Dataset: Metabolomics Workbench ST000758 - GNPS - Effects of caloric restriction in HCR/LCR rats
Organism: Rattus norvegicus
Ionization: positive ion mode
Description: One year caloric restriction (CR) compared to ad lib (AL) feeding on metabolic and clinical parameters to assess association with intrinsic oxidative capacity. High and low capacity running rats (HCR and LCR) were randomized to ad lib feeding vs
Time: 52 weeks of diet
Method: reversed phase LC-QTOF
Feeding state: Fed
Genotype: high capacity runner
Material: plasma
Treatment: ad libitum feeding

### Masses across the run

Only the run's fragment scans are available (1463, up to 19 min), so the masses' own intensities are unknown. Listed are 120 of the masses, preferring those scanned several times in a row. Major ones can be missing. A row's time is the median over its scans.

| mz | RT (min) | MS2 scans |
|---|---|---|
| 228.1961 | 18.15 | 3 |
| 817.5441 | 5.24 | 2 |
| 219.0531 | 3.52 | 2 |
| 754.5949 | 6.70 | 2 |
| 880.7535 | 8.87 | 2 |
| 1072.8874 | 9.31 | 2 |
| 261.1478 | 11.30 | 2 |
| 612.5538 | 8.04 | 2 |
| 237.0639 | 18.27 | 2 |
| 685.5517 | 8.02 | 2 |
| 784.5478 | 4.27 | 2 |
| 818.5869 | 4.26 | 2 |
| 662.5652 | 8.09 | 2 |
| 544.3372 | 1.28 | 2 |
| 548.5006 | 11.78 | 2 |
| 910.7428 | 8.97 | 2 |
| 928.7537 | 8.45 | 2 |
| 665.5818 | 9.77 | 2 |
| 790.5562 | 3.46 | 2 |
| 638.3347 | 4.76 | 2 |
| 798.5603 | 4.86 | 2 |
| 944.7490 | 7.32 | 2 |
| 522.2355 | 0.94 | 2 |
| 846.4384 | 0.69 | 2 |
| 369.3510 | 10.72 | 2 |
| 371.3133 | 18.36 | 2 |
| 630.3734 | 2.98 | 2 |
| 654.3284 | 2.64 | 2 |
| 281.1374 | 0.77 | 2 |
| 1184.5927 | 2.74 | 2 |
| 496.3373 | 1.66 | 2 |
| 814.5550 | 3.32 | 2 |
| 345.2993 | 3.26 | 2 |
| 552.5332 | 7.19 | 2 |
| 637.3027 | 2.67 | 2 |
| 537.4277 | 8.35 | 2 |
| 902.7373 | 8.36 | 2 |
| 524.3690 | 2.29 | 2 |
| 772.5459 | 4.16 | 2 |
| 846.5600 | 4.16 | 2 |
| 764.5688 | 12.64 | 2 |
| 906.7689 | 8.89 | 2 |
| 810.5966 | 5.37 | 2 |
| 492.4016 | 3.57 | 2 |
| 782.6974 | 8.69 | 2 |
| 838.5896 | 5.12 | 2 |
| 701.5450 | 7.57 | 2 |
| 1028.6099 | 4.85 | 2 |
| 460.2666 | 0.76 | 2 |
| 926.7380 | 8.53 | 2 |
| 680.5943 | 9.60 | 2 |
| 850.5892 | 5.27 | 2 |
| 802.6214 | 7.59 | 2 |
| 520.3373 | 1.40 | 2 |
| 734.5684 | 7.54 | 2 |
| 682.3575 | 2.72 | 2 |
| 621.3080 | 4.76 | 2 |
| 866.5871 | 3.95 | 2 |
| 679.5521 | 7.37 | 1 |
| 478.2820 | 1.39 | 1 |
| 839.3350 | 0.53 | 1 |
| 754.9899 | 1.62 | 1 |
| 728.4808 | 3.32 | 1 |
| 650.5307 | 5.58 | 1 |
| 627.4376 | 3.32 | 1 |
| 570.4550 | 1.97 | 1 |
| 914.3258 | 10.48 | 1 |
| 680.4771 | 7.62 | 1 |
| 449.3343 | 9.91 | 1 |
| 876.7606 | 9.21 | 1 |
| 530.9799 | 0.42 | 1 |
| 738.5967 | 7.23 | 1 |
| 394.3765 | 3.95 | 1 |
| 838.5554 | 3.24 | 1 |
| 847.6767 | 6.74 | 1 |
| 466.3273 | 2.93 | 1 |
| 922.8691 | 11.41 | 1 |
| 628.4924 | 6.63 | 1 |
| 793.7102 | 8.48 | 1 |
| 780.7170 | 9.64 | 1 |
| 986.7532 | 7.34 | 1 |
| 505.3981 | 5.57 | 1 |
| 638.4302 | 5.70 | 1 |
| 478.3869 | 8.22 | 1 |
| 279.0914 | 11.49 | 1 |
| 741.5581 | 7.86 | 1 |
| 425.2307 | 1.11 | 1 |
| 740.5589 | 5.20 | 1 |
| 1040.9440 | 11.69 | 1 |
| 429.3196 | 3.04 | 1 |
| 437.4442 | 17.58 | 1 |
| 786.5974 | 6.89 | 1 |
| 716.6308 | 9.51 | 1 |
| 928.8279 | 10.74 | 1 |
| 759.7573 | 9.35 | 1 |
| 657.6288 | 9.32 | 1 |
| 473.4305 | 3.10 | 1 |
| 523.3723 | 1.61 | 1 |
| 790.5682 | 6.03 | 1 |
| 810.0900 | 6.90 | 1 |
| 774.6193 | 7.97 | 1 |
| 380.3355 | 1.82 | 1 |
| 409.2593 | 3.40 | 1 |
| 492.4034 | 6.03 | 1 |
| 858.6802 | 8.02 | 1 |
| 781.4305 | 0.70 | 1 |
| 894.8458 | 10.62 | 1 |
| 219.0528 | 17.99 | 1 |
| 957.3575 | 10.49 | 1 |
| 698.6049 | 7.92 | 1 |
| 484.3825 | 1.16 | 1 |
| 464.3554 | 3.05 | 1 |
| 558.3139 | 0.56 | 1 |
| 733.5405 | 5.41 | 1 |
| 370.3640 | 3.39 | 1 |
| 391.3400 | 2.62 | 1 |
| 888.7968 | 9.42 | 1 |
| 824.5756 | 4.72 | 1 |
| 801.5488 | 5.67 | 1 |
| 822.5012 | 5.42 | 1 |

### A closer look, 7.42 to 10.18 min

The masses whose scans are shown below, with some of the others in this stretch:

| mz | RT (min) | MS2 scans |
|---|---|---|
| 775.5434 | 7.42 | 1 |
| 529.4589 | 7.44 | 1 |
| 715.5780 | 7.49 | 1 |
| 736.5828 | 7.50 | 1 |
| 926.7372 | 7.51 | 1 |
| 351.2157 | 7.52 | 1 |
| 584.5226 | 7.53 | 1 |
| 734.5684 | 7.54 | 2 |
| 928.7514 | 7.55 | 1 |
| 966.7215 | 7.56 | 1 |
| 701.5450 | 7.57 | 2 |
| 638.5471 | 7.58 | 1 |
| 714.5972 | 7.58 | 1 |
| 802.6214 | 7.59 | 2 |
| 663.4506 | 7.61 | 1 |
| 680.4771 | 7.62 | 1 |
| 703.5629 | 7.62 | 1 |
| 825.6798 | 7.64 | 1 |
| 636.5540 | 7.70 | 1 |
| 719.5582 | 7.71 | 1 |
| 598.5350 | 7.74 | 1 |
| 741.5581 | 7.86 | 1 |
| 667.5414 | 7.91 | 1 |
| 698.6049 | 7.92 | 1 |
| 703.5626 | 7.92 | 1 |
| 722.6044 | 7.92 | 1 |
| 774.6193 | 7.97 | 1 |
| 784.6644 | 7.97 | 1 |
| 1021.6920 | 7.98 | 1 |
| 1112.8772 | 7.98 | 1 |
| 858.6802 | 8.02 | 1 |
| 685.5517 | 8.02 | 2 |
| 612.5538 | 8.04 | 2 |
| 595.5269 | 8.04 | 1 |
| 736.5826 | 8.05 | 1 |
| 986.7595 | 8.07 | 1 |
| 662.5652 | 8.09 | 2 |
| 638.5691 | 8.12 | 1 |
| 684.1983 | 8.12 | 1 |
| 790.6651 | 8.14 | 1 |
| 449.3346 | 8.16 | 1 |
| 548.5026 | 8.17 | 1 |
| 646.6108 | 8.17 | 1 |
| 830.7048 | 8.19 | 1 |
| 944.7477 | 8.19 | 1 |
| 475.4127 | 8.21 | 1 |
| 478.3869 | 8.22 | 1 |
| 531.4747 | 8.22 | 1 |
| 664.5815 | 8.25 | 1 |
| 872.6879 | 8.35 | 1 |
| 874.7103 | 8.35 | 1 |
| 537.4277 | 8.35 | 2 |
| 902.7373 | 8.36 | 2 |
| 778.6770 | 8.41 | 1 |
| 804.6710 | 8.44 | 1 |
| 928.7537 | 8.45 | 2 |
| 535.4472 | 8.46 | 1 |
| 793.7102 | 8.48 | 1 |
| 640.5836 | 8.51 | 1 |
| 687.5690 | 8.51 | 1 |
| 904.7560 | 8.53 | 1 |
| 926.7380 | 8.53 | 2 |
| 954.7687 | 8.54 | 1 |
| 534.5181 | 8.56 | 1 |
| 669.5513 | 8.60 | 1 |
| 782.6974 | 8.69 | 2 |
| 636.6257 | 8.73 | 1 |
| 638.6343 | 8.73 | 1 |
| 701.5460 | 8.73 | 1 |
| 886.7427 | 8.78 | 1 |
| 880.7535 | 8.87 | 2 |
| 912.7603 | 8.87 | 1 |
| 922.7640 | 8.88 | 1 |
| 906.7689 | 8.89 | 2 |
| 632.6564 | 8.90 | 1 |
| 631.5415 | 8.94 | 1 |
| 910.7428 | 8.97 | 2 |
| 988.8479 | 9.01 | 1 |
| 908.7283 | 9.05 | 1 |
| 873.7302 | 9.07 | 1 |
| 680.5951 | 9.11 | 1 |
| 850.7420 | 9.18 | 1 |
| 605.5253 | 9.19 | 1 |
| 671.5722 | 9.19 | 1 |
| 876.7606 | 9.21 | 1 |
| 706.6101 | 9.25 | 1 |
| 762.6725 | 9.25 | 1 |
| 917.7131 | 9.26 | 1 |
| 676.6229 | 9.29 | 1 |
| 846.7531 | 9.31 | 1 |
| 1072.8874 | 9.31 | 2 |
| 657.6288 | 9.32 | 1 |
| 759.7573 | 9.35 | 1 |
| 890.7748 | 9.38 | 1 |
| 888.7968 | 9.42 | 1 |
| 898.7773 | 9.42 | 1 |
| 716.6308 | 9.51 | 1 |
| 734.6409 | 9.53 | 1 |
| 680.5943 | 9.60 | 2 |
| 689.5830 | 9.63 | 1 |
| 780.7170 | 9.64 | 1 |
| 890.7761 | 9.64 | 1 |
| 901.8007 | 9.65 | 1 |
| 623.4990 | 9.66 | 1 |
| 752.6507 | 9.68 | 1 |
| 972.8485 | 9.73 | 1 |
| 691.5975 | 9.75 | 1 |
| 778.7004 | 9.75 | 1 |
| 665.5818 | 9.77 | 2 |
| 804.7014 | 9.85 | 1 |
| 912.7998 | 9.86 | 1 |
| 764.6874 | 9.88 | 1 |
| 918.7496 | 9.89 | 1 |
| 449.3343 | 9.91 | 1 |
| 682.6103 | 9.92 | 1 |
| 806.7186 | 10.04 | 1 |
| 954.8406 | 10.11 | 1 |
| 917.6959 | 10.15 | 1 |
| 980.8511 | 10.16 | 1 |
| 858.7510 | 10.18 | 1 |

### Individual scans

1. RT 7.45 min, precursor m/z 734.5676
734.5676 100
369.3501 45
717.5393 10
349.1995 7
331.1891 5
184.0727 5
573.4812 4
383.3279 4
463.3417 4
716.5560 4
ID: Best ion formula, uncertain: C45H77NNaO5+. Another ion of the same compound would help confirm this.
Peak assignments: 734.5676 precursor; 717.5393 C45H74NaO5+; 716.5560 C45H75NNaO4+; 383.3279 C25H44NaO+

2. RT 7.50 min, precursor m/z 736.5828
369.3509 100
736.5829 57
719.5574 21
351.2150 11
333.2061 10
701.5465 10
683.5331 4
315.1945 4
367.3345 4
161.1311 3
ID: Ion C47H78NO5+, likely [M+NH4]+ of C47H74O5; structure open. Likely class: Steroids and steroid derivatives.
Peak assignments: 736.5829 precursor; 719.5574 C47H75O5+; 701.5465 C47H73O4+; 369.3509 C27H45+; 351.2150 C20H31O5+; 333.2061 C20H29O4+; 315.1945 C20H27O3+

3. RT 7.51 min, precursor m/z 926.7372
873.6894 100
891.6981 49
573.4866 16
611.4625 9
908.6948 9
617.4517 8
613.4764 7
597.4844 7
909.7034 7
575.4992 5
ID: The ion is C57H100NO8+. This scan alone may not settle the call.

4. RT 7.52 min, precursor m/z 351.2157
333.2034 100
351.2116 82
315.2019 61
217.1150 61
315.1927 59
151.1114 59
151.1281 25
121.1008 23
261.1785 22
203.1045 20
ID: The ion is C20H31O5+. Possibly formed in the source.

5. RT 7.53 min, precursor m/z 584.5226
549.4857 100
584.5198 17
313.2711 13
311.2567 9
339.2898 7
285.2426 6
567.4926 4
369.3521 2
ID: Ion C35H70NO5+, likely [M+NH4]+ of C35H66O5; structure open. Likely class: Glycerolipids.
Peak assignments: 584.5198 precursor; 549.4857 C35H65O4+; 339.2898 C21H39O3+; 311.2567 C19H35O3+; 285.2426 C17H33O3+

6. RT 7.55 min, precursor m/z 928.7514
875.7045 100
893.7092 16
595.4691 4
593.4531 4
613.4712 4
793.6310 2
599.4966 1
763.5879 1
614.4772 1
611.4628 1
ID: Best ion formula, uncertain: C57H102NO8+.

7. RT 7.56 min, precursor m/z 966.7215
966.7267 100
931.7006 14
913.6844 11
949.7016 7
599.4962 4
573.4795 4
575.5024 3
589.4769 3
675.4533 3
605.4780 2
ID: Mass differences fit NH3 to 949.7016.

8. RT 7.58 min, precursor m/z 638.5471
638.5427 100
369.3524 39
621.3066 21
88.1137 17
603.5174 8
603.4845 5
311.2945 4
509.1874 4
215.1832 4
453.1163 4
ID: Mass differences fit H2O + NH3 to 603.5174.

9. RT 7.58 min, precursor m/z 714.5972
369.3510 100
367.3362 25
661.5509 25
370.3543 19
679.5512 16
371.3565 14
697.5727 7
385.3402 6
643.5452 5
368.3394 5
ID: Ranked ion formulas (unconfirmed): C40H80N3O7+, score 0.33.

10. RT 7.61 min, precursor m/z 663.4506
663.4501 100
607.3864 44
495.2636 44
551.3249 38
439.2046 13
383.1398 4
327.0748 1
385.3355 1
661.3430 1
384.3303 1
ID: Best ion formula, uncertain: C42H64O4P+. Another ion of the same compound would help confirm this.

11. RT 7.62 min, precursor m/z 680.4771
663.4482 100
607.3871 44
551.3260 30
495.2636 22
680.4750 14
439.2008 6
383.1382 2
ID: Best ion formula, uncertain: C42H67NO4P+. Another ion of the same compound would help confirm this.

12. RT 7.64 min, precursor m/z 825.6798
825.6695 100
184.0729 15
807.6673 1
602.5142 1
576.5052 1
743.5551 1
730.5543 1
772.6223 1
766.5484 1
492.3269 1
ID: Best ion formula, uncertain: C48H94N2O6P+. Likely class: Sphingolipids.
Peak assignments: 184.0729 C5H15NO4P+

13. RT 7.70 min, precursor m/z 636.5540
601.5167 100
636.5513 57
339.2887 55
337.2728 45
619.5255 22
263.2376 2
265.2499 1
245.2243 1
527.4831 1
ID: DG 18:1_18:2, C39H70O5, [M+NH4]+; diacylglycerol by its class-specific fragments. Double-bond positions are not determined.
Peak assignments: 636.5513 precursor; 601.5167 C39H69O4+; 339.2887 C21H39O3+; 337.2728 C21H37O3+

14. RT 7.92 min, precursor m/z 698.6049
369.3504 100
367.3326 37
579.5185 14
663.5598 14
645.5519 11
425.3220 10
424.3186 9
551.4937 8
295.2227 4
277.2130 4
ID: Likely the lipid CE 18:2;O2 (C45H76O4, [M+NH4]+).
Peak assignments: 579.5185 C40H67O2+; 369.3504 C27H45+

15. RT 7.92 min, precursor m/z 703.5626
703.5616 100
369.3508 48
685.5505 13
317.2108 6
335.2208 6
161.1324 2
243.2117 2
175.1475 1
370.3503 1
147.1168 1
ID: Comes out with scan 14, and the two masses fit one molecule, C45H76O4, as [M+NH4]+ there and [M+Na]+ here. From this scan alone: The ion is C47H75O4+. Likely class: Steroids and steroid derivatives.
Peak assignments: 703.5616 precursor; 369.3508 C27H45+; 335.2208 C20H31O4+; 317.2108 C20H29O3+; 161.1324 C12H17+

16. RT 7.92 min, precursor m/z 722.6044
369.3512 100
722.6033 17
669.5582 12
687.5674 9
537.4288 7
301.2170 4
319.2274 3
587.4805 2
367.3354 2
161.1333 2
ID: Lipid CE 20:4;O2 (C47H76O4, [M+NH4]+); chains and positions are not fixed.
Peak assignments: 722.6033 precursor; 687.5674 C47H75O3+; 669.5582 C47H73O2+; 537.4288 C36H57O3+; 369.3512 C27H45+; 301.2170 C20H29O2+

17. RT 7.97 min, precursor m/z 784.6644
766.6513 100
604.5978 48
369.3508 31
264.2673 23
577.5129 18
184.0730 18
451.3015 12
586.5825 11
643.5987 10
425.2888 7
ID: Ion C46H90NO8+, likely [M+H]+ of C46H89NO8; structure open. Likely class: Sphingolipids.
Peak assignments: 766.6513 C46H88NO7+; 643.5987 C43H79O3+; 604.5978 C44H76+•; 425.2888 C24H41O6+; 369.3508 C27H45+; 264.2673 C18H34N+

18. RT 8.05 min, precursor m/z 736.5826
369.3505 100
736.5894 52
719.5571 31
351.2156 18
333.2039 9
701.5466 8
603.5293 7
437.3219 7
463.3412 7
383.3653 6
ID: Ion C47H78NO5+, likely [M+NH4]+ of C47H74O5; structure open. Likely class: Steroids and steroid derivatives.
Peak assignments: 736.5894 precursor; 719.5571 C47H75O5+; 701.5466 C47H73O4+; 463.3412 C28H47O5+; 383.3653 C28H47+; 369.3505 C27H45+; 351.2156 C20H31O5+

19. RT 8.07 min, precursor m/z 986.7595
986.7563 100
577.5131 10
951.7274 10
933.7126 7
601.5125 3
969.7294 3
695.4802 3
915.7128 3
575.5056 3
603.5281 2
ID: Best ion formula, uncertain: C59H105NO8P+. This scan alone may not settle the call.
Peak assignments: 986.7563 precursor; 969.7294 C59H102O8P+; 951.7274 C59H100O7P+; 933.7126 C59H98O6P+; 915.7128 C55H98NO7P+•; 575.5056 C37H67O4+

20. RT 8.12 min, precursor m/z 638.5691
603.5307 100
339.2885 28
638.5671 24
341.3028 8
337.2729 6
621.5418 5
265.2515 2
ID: The fragments point to diacylglycerol: DG 18:1_18:1, C39H72O5, [M+NH4]+. Chain lengths come from the fragments; sn-positions and double-bond positions are open.
Peak assignments: 638.5671 precursor; 621.5418 C39H73O5+; 339.2885 C21H39O3+; 337.2729 C21H37O3+

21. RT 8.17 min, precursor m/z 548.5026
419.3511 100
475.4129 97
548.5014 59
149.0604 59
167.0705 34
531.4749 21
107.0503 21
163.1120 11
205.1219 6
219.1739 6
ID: The ion is C35H66NO3+. Likely class: Fatty Acyls.
Peak assignments: 548.5014 precursor; 531.4749 C35H63O3+; 475.4129 C31H55O3+; 419.3511 C27H47O3+; 219.1739 C15H23O+; 205.1219 C13H17O2+; 167.0705 C9H11O3+; 163.1120 C11H15O+; 149.0604 C9H9O2+; 107.0503 C7H7O+

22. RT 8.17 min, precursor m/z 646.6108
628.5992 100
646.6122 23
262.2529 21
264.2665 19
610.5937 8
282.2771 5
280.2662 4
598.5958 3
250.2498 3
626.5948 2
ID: Ion C42H80NO3+, likely [M+H]+ of C42H79NO3; structure open. Likely class: Sphingolipids.
Peak assignments: 646.6122 precursor; 628.5992 C42H78NO2+; 610.5937 C42H76NO+; 262.2529 C18H32N+

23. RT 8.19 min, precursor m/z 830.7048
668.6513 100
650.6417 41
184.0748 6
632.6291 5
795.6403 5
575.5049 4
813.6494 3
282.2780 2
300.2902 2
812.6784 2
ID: Ion C48H96NO9+, likely [M+H]+ of C48H95NO9; structure open. Likely class: Sphingolipids.
Peak assignments: 668.6513 C42H86NO4+; 650.6417 C42H84NO3+; 184.0748 C12H10NO+

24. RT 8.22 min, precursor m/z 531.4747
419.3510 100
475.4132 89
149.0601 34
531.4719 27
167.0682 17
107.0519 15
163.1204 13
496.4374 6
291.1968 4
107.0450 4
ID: Likely Irganox 1076, CCCCCCCCCCCCCCCCCCOC(=O)CCc1cc(C(C)(C)C)c(O)c(C(C)(C)C)c1 or a close isomer (C35H62O3, [M+H]+). Likely class: Fatty Acyls.
Peak assignments: 531.4719 precursor; 475.4132 C31H55O3+; 419.3510 C27H47O3+; 291.1968 C18H27O3+; 149.0601 C9H9O2+

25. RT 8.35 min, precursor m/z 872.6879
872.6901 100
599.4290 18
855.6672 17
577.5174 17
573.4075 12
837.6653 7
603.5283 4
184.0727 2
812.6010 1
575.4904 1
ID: Mass differences fit NH3 to 855.6672.

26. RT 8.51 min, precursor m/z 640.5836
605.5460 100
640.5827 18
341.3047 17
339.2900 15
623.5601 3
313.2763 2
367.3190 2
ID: The ion is C39H78NO5+.

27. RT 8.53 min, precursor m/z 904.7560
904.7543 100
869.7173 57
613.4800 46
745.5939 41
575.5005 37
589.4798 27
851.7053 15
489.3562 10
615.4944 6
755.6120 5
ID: The ion is C55H102NO8+.

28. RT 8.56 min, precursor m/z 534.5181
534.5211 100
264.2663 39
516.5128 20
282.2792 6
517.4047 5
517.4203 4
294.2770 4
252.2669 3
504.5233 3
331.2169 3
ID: Best ion formula, uncertain: C35H68NO2+. This scan alone may not settle the call.

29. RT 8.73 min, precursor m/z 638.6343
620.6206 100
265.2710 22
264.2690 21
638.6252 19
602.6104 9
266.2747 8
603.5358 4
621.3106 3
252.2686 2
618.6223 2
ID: Best ion formula, uncertain: C41H82NO3+. The selected precursor is its M+2 isotope peak.

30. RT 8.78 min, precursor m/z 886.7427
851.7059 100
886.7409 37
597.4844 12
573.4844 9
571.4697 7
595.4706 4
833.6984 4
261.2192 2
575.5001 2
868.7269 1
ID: The ion is C55H100NO7+.

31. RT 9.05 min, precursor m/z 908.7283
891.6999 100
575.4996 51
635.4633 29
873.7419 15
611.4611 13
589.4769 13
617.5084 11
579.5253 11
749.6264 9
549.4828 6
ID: Best ion formula, uncertain: C55H99NNaO7+. Another ion of the same compound would help confirm this.
Peak assignments: 891.6999 C55H96NaO7+; 635.4633 C39H64NaO5+; 617.5084 C37H70NaO5+; 611.4611 C37H64NaO5+; 589.4769 C35H66NaO5+; 575.4996 C35H68NaO4+; 549.4828 C33H66NaO4+

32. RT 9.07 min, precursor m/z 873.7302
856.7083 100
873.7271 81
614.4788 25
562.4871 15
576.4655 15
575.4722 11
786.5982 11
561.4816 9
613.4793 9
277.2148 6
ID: Best ion formula, uncertain: C54H98NO7+. The selected precursor is its M+1 isotope peak.

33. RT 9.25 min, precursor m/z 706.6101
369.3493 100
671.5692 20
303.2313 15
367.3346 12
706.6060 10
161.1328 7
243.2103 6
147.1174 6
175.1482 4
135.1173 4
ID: The ion is C47H80NO3+.

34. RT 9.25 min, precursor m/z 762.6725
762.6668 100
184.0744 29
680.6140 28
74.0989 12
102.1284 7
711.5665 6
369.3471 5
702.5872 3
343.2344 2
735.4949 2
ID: Small ions: 102.1284 C6H16N+.

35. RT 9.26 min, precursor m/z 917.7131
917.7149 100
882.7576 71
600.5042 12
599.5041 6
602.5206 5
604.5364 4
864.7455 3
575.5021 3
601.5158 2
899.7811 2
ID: The ion is C57H98NaO7+. Another ion of the same compound would help confirm this.

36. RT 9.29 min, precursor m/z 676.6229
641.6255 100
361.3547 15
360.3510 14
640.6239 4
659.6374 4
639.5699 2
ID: Reads as inorganic or metal-containing ion.

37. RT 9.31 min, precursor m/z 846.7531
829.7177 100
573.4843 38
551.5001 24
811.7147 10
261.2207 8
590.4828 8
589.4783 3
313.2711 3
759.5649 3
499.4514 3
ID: The ion is C53H100NO6+.

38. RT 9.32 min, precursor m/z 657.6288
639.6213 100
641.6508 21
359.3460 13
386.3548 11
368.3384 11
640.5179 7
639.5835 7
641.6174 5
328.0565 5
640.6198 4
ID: Ranked ion formulas (unconfirmed): C43H81N2O2+, score 0.35; C41H86O3P+, score 0.09. Mass differences fit H2O to 639.6213.

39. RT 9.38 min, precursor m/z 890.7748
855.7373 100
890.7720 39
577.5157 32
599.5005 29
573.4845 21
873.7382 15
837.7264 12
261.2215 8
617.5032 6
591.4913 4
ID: The ion is C55H104NO7+.

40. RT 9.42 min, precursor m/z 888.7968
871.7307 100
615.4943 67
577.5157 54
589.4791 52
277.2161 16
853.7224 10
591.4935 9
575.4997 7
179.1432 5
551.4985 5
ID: Best ion formula, uncertain: C56H106NO6+. This spectrum alone may not be enough to confirm it. Some main peaks are unassigned, so the spectrum may be mixed.

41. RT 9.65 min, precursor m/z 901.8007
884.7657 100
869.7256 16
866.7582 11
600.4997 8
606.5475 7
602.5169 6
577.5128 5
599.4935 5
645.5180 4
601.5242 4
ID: Best ion formula, uncertain: C57H106NO6+. The selected precursor is its M+1 isotope peak.

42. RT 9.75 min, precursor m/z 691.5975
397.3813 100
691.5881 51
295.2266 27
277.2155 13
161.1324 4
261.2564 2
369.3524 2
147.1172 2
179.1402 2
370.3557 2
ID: Ranked ion formulas (unconfirmed): C45H80NaO3+, score 0.08.

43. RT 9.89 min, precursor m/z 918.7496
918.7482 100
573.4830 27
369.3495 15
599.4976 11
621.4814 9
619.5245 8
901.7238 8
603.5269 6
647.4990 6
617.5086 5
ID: Not annotated.

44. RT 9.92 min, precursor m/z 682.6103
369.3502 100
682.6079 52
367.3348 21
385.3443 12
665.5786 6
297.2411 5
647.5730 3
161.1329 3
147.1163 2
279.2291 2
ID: Ranked ion formulas (unconfirmed): C45H80NO3+, score 0.81. Top candidate: [M+NH4]+ of C45H76O3. If C45H80NO3+: assigned ions: 385.3443 C27H45O+, 369.3502 C27H45+, 367.3348 C27H43+, 297.2411 C18H33O3+.

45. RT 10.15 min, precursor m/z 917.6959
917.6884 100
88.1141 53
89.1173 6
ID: The ion is C57H98KO6+. Another ion of the same compound would help confirm this.

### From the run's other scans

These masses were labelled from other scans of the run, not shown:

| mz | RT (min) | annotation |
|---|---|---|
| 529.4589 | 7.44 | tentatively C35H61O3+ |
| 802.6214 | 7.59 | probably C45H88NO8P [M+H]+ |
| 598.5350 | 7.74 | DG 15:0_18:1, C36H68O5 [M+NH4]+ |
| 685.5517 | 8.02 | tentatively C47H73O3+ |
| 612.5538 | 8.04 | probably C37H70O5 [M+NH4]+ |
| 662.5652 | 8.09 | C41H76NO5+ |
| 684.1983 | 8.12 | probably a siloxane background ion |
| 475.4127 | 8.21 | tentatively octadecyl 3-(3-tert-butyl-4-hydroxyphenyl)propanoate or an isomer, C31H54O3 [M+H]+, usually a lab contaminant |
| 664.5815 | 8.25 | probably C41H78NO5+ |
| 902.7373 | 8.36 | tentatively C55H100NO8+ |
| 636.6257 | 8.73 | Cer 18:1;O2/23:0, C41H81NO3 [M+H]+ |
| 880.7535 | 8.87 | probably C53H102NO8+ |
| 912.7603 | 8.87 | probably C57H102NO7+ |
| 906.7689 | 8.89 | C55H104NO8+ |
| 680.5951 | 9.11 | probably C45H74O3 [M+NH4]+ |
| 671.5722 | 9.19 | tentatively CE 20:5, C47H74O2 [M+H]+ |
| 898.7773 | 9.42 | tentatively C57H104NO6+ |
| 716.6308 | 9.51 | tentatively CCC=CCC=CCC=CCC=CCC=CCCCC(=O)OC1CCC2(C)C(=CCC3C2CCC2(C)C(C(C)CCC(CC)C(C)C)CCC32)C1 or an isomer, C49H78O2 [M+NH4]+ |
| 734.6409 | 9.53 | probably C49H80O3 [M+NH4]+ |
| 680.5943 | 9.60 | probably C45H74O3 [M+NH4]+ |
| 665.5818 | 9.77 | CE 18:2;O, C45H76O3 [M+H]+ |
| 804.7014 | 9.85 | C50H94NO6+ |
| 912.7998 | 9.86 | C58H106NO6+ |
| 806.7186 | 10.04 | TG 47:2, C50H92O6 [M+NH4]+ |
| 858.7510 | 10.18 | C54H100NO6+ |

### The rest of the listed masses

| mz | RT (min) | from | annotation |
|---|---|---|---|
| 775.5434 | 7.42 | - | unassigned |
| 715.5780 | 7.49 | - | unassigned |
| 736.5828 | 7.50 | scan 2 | probably C47H74O5 [M+NH4]+ |
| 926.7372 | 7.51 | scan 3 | probably C57H100NO8+ |
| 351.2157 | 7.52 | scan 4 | probably C20H31O5+ |
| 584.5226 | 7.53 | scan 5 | probably C35H66O5 [M+NH4]+ |
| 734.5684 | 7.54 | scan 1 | tentatively C45H77NNaO5+ |
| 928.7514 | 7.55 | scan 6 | tentatively C57H102NO8+ |
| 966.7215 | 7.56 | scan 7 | unassigned |
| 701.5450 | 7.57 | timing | probably [M+H-H2O]+ of the molecule that gives 736.5828 (C47H74O5) |
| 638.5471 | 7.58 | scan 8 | unassigned |
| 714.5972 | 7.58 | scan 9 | unassigned |
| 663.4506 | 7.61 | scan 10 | tentatively C42H64O4P+ |
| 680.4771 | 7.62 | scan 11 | tentatively C42H67NO4P+ |
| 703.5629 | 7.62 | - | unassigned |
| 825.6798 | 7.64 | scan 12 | tentatively C48H94N2O6P+ |
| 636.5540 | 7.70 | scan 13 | DG 18:1_18:2, C39H70O5 [M+NH4]+ |
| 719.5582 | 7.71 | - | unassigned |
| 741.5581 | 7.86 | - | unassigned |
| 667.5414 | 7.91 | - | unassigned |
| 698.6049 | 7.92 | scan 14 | likely CE 18:2;O2, C45H76O4 [M+NH4]+ |
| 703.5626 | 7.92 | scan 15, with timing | C47H75O4+, though it may just be [M+Na]+ of the molecule that gives 698.6049 (likely CE 18:2;O2) |
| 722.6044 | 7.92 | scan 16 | CE 20:4;O2, C47H76O4 [M+NH4]+ |
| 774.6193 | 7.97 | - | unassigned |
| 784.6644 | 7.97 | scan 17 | probably C46H89NO8 [M+H]+ |
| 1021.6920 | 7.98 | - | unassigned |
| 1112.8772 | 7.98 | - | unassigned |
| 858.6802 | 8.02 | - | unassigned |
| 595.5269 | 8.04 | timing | probably [M+H]+ of the molecule that gives 612.5538 (C37H70O5) |
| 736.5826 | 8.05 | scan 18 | probably C47H74O5 [M+NH4]+ |
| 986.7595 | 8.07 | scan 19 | tentatively C59H105NO8P+ |
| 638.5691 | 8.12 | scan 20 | DG 18:1_18:1, C39H72O5 [M+NH4]+ |
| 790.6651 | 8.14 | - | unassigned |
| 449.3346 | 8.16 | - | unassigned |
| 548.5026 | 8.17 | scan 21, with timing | probably [M+NH4]+ of the molecule that gives 531.4747 (likely Irganox 1076 or an isomer), usually a lab contaminant |
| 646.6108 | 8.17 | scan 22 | probably C42H79NO3 [M+H]+ |
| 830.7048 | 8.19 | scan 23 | probably C48H95NO9 [M+H]+ |
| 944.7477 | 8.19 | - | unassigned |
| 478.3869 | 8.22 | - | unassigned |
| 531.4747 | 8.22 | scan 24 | likely Irganox 1076 or an isomer, C35H62O3 [M+H]+, usually a lab contaminant |
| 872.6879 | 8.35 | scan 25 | unassigned |
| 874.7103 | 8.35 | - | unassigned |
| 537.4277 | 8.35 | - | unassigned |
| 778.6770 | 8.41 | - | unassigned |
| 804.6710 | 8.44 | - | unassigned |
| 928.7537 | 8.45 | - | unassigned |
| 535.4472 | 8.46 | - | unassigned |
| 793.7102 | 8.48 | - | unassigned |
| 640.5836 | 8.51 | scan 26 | probably C39H78NO5+ |
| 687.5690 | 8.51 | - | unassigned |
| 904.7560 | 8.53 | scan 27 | probably C55H102NO8+ |
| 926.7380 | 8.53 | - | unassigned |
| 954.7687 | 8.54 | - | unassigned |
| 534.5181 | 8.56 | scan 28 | tentatively C35H68NO2+ |
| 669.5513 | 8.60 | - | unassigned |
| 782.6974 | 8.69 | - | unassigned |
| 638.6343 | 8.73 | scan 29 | perhaps an isotope peak of C41H82NO3+ |
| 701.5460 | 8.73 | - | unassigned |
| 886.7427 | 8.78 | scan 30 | probably C55H100NO7+ |
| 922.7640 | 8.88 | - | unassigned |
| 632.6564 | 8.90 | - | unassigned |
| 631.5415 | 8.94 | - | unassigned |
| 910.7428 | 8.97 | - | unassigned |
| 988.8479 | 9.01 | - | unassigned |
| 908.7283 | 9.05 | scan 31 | tentatively C55H99NNaO7+ |
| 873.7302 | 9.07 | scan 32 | perhaps an isotope peak of C54H98NO7+ |
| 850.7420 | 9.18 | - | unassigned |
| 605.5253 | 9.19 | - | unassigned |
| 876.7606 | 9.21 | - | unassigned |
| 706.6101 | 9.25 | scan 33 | probably C47H80NO3+ |
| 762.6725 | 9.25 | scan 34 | unassigned |
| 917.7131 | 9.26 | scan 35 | probably C57H98NaO7+ |
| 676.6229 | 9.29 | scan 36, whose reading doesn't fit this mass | unassigned |
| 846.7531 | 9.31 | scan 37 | probably C53H100NO6+ |
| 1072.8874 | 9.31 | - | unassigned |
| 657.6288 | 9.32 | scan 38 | unassigned |
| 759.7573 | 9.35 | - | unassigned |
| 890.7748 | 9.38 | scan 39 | probably C55H104NO7+ |
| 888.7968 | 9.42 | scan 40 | tentatively C56H106NO6+ (the spectrum may be mixed) |
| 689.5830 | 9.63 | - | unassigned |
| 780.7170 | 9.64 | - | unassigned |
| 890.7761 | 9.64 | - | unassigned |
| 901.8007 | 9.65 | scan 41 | perhaps an isotope peak of C57H106NO6+ |
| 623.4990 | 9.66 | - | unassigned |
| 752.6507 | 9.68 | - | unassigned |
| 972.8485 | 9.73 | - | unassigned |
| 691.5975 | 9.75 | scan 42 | unassigned |
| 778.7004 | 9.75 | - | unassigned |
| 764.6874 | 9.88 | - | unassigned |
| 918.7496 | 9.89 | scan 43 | unassigned |
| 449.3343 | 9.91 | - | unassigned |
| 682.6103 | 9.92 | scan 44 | unassigned |
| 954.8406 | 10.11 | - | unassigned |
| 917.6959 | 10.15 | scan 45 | probably C57H98KO6+ |
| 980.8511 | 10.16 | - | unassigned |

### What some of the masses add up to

- At 7.50 min, 2 masses probably come from one molecule, C47H74O5: 736.5828 [M+NH4]+ and 701.5450 [M+H-H2O]+.
- At 8.04 min, 2 masses probably come from one molecule, C37H70O5: 612.5538 [M+NH4]+ and 595.5269 [M+H]+.
- At 8.22 min, 2 masses probably come from one molecule, likely Irganox 1076 or an isomer (C35H62O3), usually a lab contaminant: 531.4747 [M+H]+ and 548.5026 [M+NH4]+.